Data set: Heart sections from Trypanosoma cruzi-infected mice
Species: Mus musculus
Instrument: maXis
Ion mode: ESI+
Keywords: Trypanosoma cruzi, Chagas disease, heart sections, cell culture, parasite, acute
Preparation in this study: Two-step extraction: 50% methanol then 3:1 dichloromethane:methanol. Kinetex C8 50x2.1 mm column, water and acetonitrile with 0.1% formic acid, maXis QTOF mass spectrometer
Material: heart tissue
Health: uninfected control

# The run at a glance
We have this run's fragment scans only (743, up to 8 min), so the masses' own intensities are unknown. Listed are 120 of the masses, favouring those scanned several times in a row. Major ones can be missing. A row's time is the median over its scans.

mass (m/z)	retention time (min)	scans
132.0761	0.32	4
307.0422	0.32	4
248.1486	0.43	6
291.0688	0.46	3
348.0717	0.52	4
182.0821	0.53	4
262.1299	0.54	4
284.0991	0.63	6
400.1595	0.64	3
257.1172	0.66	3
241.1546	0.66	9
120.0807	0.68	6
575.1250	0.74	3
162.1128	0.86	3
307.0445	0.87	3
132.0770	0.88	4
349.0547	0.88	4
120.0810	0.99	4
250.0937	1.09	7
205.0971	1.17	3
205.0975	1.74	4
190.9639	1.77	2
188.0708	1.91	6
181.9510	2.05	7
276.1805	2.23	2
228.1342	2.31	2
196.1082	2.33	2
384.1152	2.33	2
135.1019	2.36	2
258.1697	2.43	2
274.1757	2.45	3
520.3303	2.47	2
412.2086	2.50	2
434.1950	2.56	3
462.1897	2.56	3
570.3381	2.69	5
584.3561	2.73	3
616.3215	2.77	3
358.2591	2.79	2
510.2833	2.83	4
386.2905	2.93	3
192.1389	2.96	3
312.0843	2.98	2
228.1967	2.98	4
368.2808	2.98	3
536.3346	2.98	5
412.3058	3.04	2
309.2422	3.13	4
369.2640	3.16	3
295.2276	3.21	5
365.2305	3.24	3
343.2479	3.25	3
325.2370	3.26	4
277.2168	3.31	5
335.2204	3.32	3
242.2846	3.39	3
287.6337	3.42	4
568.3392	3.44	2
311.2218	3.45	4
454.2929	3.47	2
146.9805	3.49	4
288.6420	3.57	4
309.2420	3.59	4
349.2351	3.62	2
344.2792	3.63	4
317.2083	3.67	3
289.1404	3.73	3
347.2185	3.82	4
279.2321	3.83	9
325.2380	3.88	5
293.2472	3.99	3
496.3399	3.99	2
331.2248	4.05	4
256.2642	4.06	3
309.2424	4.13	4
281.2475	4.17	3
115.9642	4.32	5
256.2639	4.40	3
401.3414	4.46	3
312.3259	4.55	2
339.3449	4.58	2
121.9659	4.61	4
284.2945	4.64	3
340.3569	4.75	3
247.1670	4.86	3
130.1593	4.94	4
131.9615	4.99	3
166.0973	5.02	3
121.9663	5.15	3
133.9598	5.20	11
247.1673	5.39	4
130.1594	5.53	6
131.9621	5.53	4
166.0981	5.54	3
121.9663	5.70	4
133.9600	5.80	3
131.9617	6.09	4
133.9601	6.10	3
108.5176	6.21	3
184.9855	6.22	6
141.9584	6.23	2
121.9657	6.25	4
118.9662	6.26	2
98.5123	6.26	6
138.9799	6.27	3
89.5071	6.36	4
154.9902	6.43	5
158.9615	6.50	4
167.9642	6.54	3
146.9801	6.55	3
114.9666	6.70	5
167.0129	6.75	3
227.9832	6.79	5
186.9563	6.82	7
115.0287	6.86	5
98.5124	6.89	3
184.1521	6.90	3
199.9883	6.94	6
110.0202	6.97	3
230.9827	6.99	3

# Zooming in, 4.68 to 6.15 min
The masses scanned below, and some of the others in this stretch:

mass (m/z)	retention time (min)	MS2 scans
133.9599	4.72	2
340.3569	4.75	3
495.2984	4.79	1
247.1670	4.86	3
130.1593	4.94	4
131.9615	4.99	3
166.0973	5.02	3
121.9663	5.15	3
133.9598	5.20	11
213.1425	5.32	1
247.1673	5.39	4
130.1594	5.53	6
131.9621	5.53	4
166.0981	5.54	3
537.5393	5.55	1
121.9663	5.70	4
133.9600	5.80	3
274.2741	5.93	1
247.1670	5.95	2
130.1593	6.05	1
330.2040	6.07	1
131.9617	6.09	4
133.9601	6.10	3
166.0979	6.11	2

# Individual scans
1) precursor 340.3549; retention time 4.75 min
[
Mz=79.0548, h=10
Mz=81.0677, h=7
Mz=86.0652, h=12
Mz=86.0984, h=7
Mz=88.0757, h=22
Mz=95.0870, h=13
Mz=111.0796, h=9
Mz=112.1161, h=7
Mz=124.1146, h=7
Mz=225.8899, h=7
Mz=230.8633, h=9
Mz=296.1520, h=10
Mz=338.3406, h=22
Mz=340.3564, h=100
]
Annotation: Tentative composition C22H46NO+. This scan alone may not settle the call.

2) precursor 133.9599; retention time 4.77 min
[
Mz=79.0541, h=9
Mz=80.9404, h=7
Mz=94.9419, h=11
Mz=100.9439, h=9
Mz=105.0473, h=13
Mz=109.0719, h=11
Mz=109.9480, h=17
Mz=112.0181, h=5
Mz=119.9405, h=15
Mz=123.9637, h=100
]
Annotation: Reads as inorganic or metal-containing ion.

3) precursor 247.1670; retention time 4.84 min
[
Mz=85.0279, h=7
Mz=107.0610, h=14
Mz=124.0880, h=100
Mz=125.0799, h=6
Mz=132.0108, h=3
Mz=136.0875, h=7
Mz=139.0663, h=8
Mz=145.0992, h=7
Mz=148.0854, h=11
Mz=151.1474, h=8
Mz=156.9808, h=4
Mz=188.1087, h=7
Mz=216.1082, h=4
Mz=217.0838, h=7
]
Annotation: The ion is C12H19N6+. This scan alone may not settle the call.
Peak formulas, by exact mass: m/z 107.0610 C6H7N2+ (C6H12N4 lost); m/z 124.0880 C6H10N3+ (C6H9N3 lost); m/z 136.0875 C7H10N3+ (C5H9N3 lost)

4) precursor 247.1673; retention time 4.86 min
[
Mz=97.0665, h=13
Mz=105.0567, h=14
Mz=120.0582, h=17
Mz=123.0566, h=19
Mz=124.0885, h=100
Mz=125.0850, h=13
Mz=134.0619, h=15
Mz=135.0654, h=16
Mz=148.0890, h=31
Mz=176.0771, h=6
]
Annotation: The ion is C12H19N6+. This scan alone may not settle the call.
Peak formulas, by exact mass: m/z 124.0885 C6H10N3+ (C6H9N3 lost); m/z 135.0654 C6H7N4+ (C6H12N2 lost)

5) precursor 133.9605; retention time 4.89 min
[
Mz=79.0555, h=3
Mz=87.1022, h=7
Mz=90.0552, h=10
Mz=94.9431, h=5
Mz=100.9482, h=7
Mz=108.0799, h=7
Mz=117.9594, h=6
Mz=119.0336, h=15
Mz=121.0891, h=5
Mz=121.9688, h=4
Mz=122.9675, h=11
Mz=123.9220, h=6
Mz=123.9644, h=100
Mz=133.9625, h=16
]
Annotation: Reads as inorganic or metal-containing ion.

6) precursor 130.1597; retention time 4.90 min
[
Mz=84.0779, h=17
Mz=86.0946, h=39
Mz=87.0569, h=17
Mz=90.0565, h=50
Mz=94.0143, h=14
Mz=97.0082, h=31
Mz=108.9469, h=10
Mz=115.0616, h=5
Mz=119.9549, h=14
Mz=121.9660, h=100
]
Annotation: The ion is C8H20N+. This scan alone may not settle the call. Some main peaks are unassigned, so the spectrum may be mixed.

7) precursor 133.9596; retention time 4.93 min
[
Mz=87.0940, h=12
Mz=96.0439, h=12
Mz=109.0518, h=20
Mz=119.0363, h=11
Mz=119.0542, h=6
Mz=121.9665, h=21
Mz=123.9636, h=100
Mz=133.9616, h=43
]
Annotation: Reads as inorganic or metal-containing ion.

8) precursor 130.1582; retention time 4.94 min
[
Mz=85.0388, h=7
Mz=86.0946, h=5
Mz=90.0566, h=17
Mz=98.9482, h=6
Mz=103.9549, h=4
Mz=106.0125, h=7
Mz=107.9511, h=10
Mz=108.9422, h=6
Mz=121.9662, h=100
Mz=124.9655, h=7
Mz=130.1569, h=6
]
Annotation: The ion is C8H20N+. Some main peaks are unassigned, so the spectrum may be mixed.

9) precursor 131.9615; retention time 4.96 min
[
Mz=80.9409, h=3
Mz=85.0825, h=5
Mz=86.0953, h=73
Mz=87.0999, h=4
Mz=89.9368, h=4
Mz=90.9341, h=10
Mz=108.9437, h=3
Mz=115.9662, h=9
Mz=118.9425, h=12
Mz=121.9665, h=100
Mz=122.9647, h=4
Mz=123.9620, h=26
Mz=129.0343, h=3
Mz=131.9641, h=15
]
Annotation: Reads as inorganic or metal-containing ion. This scan alone may not settle the call.

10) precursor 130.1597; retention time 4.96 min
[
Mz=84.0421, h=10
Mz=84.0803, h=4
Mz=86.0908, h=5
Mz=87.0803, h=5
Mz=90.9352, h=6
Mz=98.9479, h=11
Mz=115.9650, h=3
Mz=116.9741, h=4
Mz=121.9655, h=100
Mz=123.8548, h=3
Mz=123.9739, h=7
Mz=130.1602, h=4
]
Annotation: The ion is C8H20N+. Some main peaks are unassigned, so the spectrum may be mixed.

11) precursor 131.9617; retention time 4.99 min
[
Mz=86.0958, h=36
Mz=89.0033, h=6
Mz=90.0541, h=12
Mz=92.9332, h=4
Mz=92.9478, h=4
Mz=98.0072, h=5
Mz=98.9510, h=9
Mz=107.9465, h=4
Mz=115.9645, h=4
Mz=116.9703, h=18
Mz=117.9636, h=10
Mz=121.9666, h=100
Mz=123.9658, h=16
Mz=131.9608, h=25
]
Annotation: Reads as inorganic or metal-containing ion. This scan alone may not settle the call.

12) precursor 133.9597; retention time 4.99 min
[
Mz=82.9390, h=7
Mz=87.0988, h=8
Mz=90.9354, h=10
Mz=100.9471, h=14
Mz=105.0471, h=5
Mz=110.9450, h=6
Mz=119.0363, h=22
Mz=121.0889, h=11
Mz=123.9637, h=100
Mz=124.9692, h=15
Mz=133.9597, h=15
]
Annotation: Reads as inorganic or metal-containing ion.

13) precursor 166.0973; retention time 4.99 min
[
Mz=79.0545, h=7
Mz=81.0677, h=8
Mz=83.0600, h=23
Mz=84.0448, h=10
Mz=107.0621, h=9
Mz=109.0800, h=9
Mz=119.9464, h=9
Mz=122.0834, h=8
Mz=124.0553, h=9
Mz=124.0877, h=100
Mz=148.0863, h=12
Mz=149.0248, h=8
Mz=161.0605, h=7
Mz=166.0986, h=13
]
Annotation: C8H12N3O+; most likely C8H11N3O as [M+H]+. No structure assigned. This scan alone may not settle the call.
Peak formulas, by exact mass: m/z 79.0545 C6H7+ (C2H5N3O lost); m/z 83.0600 C4H7N2+ (C4H5NO lost); m/z 84.0448 C4H6NO+ (C4H6N2 lost); m/z 124.0877 C6H10N3+ (C2H2O lost); m/z 148.0863 C8H10N3+ (H2O lost); m/z 166.0986 C8H12N3O+ precursor

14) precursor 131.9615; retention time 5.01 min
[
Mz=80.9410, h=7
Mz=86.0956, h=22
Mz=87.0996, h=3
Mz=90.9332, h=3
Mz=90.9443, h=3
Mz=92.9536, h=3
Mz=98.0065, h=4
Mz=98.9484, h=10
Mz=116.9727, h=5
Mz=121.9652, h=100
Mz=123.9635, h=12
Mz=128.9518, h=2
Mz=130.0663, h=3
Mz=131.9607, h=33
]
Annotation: Reads as inorganic or metal-containing ion.

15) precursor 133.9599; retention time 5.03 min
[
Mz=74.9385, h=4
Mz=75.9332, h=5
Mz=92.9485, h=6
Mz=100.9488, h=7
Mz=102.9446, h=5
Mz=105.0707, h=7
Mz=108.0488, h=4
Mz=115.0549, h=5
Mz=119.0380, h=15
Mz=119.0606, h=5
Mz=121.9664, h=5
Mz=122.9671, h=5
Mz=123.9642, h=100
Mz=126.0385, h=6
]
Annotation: Reads as inorganic or metal-containing ion.

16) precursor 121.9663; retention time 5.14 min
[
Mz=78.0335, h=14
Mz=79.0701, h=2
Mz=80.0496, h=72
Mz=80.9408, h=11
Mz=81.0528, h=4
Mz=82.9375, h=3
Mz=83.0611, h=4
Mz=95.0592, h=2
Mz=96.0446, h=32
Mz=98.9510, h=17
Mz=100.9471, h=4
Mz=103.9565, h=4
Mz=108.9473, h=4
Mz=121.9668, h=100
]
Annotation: Reads as inorganic or metal-containing ion. This scan alone may not settle the call.

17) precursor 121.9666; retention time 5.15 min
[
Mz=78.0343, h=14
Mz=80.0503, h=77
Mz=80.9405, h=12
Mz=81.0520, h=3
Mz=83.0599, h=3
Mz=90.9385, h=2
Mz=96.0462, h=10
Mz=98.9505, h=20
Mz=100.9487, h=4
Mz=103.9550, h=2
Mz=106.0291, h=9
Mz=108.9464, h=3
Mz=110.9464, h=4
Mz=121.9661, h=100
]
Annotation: Reads as inorganic or metal-containing ion. This scan alone may not settle the call.

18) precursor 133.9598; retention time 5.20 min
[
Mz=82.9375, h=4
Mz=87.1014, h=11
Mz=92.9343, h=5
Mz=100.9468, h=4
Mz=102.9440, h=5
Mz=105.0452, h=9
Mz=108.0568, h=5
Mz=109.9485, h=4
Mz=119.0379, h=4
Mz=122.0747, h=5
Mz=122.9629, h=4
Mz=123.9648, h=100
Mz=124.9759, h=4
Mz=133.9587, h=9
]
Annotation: Reads as inorganic or metal-containing ion.

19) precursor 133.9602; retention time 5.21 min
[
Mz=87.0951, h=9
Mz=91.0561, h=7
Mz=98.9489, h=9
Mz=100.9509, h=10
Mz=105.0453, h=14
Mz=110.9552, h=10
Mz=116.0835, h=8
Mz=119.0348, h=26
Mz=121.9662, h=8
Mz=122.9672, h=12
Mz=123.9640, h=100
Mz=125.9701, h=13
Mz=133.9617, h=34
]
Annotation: Reads as inorganic or metal-containing ion.

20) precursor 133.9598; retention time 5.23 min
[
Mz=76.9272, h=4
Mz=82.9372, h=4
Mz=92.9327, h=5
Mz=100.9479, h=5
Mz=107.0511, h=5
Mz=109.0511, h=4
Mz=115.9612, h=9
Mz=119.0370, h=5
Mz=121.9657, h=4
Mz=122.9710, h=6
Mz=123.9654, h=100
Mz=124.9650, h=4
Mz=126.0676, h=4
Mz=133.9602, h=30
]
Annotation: Reads as inorganic or metal-containing ion.

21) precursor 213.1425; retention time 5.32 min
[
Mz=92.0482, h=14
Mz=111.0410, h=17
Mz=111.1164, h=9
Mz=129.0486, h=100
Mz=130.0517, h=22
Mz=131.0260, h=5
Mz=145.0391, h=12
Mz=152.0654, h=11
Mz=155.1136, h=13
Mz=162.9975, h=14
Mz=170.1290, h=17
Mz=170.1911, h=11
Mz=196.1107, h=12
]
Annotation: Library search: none. Ranked ion formulas (unconfirmed): C11H21N2S+ 0.09. Low-mass fragments fit 111.1164 C8H15+.

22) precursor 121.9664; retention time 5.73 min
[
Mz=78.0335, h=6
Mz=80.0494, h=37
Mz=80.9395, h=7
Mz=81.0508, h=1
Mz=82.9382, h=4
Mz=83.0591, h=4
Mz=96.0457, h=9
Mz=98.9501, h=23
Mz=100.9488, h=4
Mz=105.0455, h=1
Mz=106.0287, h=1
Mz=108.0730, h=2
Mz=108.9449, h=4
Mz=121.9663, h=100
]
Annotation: Reads as inorganic or metal-containing ion. This scan alone may not settle the call.

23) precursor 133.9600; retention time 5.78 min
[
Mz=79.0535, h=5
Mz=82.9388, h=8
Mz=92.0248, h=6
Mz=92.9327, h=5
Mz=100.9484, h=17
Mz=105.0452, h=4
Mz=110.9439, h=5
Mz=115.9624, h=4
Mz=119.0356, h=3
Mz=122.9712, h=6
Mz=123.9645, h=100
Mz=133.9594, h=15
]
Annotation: Reads as inorganic or metal-containing ion.

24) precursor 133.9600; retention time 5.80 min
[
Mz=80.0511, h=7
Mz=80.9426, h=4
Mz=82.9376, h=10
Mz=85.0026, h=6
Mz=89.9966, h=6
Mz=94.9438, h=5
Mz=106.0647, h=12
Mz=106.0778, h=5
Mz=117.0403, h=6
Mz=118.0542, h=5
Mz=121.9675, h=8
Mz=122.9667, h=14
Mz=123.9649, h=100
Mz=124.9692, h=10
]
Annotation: Reads as inorganic or metal-containing ion.

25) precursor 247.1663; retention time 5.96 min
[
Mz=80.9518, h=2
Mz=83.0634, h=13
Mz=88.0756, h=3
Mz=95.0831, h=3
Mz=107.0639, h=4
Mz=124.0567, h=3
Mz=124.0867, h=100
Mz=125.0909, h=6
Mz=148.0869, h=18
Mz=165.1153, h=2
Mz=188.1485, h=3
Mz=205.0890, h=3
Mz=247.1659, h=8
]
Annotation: The ion is C12H19N6+. This scan alone may not settle the call.
Peak formulas, by exact mass: m/z 124.0867 C6H10N3+ (C6H9N3 lost); m/z 148.0869 C8H10N3+ (C4H9N3 lost); m/z 247.1659 C12H19N6+ precursor

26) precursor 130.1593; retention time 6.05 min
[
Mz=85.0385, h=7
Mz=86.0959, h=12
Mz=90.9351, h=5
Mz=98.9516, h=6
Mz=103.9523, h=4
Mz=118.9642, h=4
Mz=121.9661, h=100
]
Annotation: The ion is C8H20N+. Some main peaks are unassigned, so the spectrum may be mixed.

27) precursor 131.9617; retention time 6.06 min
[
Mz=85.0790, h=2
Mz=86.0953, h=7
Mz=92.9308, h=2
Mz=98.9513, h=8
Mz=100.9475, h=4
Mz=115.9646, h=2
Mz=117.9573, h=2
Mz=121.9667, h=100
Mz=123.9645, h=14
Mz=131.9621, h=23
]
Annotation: Reads as inorganic or metal-containing ion. This scan alone may not settle the call.

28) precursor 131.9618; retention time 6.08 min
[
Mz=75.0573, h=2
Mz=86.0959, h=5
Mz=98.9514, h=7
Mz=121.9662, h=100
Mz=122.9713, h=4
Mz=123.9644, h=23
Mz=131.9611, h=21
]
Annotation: Reads as inorganic or metal-containing ion. This scan alone may not settle the call.

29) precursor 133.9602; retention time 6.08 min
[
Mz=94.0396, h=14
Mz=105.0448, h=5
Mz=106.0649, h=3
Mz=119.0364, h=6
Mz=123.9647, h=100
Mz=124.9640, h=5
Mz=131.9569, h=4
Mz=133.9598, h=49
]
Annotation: Reads as inorganic or metal-containing ion. This scan alone may not settle the call.

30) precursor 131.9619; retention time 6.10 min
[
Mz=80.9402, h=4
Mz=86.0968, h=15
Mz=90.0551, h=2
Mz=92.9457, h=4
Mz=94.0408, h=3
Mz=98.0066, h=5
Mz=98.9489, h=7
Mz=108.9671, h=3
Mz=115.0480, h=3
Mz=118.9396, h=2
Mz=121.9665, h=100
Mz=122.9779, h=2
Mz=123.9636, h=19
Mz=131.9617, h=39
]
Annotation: Reads as inorganic or metal-containing ion. This scan alone may not settle the call.

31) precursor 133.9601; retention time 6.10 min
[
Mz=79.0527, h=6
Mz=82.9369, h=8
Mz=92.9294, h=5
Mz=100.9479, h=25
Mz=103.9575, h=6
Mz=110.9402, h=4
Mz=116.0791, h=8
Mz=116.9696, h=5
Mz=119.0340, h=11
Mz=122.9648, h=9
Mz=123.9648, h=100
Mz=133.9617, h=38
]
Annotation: Reads as inorganic or metal-containing ion.

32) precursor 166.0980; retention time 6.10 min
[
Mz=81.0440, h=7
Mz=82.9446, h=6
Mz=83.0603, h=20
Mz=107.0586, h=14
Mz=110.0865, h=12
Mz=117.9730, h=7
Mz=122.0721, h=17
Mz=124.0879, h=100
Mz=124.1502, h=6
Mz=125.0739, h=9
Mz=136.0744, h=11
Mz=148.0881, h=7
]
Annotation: C8H12N3O+; most likely C8H11N3O as [M+H]+. No structure assigned.
Peak formulas, by exact mass: m/z 81.0440 C4H5N2+ (C4H7NO lost); m/z 83.0603 C4H7N2+ (C4H5NO lost); m/z 122.0721 C6H8N3+ (C2H4O lost); m/z 124.0879 C6H10N3+ (C2H2O lost); m/z 148.0881 C8H10N3+ (H2O lost)
Chance of each structure for C8H11N3O [M+H]+: 0.06 CC(=O)Nc1nc(N)ccc1C (in silico); 0.05 CC(=O)Nc1cc(C)cc(N)n1 (in silico); 0.04 CC(=O)Nc1ccc(C)c(N)n1 (in silico); 0.85 not listed

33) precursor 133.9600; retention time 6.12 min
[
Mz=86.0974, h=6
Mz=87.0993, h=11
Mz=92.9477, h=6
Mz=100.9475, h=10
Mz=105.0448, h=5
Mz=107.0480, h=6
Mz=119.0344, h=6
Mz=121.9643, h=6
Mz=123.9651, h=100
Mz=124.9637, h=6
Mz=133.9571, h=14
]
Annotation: Reads as inorganic or metal-containing ion. This scan alone may not settle the call.

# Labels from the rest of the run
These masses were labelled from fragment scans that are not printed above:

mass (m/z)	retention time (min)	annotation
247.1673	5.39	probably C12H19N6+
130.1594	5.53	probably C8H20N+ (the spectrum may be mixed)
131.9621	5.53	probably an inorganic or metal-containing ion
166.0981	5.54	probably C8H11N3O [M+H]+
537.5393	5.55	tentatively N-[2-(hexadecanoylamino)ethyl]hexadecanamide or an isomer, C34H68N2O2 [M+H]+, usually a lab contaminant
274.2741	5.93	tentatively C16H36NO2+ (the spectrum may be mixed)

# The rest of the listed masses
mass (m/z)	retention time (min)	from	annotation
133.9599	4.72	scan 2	probably an inorganic or metal-containing ion
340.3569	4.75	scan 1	tentatively C22H46NO+
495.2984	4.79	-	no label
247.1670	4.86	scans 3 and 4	probably C12H19N6+
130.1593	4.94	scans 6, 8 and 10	probably C8H20N+ (the spectrum may be mixed)
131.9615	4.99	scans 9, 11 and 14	probably an inorganic or metal-containing ion
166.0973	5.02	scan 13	probably C8H11N3O [M+H]+
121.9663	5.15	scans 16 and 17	probably an inorganic or metal-containing ion
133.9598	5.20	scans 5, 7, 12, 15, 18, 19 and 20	probably an inorganic or metal-containing ion
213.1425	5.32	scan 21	no label
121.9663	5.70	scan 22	probably an inorganic or metal-containing ion
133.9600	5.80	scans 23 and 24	probably an inorganic or metal-containing ion
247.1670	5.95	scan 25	probably C12H19N6+
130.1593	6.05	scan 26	probably C8H20N+ (the spectrum may be mixed)
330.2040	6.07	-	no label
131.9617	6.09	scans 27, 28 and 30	probably an inorganic or metal-containing ion
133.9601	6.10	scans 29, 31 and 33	probably an inorganic or metal-containing ion
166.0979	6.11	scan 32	probably C8H11N3O [M+H]+